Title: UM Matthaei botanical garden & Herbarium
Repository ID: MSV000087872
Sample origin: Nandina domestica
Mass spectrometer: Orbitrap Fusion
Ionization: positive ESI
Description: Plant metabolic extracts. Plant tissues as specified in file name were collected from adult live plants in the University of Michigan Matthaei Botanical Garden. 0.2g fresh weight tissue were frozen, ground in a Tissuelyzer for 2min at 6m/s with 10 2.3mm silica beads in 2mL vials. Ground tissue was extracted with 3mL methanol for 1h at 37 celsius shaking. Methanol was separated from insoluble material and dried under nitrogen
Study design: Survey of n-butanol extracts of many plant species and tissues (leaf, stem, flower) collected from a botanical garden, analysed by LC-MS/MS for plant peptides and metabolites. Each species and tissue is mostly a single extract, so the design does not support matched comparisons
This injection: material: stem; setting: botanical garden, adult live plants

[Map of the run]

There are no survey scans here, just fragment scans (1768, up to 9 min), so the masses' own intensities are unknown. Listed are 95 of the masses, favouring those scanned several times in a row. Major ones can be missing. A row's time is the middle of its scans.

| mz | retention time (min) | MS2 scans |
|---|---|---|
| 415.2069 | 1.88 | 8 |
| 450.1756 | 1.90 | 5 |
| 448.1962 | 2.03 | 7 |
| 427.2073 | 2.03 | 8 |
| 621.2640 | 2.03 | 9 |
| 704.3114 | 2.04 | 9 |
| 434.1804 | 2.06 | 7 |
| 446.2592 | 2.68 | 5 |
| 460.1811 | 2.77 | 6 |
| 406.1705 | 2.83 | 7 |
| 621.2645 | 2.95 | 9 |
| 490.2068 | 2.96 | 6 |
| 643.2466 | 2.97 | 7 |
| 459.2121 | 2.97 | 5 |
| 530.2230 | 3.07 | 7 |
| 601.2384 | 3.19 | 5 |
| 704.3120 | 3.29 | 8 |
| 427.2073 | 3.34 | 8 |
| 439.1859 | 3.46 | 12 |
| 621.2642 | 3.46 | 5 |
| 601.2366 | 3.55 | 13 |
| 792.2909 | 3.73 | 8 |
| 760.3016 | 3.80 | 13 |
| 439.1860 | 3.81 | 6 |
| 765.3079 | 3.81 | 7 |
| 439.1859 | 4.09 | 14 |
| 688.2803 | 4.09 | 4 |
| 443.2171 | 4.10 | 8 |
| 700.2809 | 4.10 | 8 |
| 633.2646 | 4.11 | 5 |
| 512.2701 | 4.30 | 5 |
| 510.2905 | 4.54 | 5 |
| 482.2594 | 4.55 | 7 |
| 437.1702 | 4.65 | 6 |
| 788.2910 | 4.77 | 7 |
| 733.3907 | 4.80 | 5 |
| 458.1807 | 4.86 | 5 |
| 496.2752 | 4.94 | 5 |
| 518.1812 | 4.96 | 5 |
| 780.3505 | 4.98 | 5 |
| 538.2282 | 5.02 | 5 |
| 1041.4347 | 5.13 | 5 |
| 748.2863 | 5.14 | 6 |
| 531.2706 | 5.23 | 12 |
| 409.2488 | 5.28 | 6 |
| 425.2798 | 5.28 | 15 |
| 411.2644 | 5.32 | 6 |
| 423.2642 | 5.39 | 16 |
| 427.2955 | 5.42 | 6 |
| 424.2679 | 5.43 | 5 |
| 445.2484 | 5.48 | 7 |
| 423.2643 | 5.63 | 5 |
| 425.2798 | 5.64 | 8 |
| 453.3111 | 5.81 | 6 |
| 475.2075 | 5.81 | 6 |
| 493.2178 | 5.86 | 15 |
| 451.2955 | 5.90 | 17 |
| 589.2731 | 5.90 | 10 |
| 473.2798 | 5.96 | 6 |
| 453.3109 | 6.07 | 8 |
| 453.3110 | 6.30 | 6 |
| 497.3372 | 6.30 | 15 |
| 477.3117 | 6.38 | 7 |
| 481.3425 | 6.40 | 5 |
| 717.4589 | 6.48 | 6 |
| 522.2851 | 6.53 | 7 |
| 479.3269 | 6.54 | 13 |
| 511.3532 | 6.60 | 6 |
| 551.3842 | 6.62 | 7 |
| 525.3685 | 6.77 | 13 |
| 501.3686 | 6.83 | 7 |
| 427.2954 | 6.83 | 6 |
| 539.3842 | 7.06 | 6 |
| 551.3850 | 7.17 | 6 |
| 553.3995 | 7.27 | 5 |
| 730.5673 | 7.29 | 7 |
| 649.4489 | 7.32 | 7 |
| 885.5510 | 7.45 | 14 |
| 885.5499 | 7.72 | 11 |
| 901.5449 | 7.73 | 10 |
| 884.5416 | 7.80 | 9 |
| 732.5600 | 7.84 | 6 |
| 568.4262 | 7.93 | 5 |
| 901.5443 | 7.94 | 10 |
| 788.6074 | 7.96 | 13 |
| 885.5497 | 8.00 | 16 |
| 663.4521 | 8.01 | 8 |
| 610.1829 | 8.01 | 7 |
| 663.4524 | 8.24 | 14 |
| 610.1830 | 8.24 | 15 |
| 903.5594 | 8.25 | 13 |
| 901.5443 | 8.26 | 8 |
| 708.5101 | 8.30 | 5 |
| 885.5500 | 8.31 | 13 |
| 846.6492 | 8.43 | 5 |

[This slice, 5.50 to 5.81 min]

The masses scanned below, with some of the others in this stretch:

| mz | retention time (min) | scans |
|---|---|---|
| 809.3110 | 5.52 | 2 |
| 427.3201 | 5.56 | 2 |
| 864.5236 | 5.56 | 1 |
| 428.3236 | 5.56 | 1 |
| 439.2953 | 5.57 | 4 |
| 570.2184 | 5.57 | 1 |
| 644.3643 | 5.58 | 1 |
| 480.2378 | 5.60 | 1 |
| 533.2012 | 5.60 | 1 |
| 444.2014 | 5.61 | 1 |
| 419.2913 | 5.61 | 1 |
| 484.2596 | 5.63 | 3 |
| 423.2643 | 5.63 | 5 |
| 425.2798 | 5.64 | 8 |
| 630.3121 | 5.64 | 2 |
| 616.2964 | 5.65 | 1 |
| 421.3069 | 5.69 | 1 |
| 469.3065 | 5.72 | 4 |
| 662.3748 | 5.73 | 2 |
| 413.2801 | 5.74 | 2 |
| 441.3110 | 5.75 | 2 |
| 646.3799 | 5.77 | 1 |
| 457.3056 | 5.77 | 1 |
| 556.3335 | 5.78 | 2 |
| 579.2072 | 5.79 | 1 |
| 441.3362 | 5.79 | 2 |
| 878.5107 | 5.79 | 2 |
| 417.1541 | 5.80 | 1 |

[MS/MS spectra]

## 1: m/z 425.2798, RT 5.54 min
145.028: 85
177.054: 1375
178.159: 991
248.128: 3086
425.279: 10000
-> The ion is C26H37N2O3+.

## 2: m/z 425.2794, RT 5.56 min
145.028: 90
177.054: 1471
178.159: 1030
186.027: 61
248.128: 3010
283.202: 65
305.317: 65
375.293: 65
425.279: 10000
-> The ion is C26H37N2O3+.

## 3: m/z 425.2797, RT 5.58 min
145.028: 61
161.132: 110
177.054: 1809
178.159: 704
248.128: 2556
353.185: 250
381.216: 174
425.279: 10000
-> The ion is C26H37N2O3+.

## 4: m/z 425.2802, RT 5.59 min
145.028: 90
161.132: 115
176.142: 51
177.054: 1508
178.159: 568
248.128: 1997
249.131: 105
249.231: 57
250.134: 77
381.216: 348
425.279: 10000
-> The ion is C26H37N2O3+.

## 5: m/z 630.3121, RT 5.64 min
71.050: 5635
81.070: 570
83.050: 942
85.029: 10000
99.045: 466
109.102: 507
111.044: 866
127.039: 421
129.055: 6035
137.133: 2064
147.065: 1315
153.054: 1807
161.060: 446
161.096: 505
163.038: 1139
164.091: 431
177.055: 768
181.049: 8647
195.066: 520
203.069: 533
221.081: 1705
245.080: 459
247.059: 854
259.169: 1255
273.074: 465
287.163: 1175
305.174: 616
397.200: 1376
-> C30H48NO13+; most likely C30H44O13 as [M+NH4]+. No structure assigned.

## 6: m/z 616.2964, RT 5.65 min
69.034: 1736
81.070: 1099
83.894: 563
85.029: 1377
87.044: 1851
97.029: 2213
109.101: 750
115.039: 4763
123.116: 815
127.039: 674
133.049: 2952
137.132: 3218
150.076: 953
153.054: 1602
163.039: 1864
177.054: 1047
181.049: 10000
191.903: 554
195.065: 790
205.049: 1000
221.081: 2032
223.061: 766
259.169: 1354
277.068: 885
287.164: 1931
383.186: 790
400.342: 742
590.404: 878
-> Tentative composition C29H46NO13+.

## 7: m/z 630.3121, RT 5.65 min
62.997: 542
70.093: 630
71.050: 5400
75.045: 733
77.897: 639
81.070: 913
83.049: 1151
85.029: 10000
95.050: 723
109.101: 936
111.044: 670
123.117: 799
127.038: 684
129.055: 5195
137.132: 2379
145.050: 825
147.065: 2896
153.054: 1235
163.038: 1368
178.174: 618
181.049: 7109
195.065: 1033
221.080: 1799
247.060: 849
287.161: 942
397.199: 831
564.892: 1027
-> C30H48NO13+; most likely C30H44O13 as [M+NH4]+. No structure assigned.

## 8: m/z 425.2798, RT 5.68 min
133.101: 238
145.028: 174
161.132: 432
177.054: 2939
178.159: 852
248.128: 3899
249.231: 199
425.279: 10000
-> The ion is C26H37N2O3+.

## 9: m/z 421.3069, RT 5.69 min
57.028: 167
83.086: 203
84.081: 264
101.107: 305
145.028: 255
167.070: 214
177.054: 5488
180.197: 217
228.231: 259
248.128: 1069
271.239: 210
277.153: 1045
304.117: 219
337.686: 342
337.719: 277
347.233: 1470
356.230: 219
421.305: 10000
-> Fragments with one fitting formula: 101.107 C5H13N2+. Formula candidates: C22H46O5P+ 0.27.

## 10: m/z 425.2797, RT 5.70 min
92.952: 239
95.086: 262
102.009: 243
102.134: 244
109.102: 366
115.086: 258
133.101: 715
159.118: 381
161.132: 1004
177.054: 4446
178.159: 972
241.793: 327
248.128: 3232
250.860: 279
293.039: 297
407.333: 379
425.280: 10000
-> The ion is C26H37N2O3+.

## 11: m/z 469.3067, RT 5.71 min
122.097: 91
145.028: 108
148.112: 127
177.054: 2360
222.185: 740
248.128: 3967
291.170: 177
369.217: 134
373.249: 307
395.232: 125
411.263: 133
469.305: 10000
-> Tentative composition C28H41N2O4+. This scan alone may not settle the call.

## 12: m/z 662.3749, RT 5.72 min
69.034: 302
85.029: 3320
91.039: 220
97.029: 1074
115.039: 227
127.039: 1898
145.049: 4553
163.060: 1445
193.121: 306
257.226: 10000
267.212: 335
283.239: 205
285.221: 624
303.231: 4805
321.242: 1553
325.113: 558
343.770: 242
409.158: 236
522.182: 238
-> C32H56NO13+; most likely C32H52O13 as [M+NH4]+. No structure assigned.

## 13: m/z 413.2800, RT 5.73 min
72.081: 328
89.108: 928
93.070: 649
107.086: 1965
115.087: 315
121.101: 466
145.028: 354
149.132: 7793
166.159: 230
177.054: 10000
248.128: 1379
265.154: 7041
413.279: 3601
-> C25H37N2O3+; most likely C25H36N2O3 as [M+H]+. No structure assigned.

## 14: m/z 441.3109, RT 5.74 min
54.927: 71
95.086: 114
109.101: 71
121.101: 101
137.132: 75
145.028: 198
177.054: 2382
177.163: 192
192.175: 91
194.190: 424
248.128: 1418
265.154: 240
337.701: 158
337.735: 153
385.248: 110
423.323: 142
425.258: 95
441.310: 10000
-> Tentative composition C27H41N2O3+.

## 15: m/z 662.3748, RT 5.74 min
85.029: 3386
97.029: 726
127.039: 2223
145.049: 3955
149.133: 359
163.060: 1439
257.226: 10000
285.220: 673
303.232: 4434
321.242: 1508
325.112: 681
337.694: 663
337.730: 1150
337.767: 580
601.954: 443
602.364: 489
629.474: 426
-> C32H56NO13+; most likely C32H52O13 as [M+NH4]+. No structure assigned. Class: Prenol lipids.

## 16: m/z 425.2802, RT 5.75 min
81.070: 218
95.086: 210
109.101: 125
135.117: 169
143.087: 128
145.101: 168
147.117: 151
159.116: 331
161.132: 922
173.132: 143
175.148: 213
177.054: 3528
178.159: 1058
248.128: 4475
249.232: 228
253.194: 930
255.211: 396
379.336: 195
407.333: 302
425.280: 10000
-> The ion is C26H37N2O3+.

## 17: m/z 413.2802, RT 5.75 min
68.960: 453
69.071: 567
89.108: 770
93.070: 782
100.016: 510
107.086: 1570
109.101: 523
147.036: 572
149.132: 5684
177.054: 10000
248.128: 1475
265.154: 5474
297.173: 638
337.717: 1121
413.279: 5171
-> C25H37N2O3+; most likely C25H36N2O3 as [M+H]+. No structure assigned.

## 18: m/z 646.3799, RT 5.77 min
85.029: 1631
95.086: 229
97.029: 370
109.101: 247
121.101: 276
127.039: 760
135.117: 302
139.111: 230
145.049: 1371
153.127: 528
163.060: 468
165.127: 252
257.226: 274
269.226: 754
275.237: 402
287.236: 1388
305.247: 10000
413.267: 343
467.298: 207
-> C32H56NO12+; most likely C32H52O12 as [M+NH4]+. No structure assigned.

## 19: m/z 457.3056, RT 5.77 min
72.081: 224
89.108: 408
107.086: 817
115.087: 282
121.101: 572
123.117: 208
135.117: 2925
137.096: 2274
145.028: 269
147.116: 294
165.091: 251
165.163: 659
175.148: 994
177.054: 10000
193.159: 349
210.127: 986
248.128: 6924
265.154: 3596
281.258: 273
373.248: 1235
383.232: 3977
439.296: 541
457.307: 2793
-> C27H41N2O4+; most likely C27H40N2O4 as [M+H]+. No structure assigned.

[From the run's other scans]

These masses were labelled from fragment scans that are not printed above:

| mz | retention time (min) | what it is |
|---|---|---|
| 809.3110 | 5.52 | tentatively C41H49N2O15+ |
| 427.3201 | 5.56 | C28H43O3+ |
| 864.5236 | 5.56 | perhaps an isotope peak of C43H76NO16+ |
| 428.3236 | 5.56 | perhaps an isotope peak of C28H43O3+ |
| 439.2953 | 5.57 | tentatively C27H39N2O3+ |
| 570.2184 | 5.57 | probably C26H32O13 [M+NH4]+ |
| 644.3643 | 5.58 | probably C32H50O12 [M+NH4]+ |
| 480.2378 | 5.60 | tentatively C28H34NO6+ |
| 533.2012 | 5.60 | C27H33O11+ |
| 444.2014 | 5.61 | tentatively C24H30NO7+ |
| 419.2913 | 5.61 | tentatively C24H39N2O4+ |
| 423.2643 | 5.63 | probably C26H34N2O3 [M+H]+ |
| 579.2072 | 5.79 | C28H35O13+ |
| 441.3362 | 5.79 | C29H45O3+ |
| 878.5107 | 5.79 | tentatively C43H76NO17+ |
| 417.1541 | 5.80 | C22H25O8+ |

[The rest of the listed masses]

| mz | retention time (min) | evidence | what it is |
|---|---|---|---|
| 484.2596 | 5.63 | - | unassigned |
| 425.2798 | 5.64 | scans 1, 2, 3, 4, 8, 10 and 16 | C26H37N2O3+ |
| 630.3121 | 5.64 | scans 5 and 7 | probably C30H44O13 [M+NH4]+ |
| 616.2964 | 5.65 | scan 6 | tentatively C29H46NO13+ |
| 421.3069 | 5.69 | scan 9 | unassigned |
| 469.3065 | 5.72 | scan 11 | tentatively C28H41N2O4+ |
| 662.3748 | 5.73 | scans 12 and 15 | probably C32H52O13 [M+NH4]+ |
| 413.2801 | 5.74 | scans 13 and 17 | probably C25H36N2O3 [M+H]+ |
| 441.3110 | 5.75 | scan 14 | tentatively C27H41N2O3+ |
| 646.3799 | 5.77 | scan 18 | probably C32H52O12 [M+NH4]+ |
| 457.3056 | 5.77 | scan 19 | probably C27H40N2O4 [M+H]+ |
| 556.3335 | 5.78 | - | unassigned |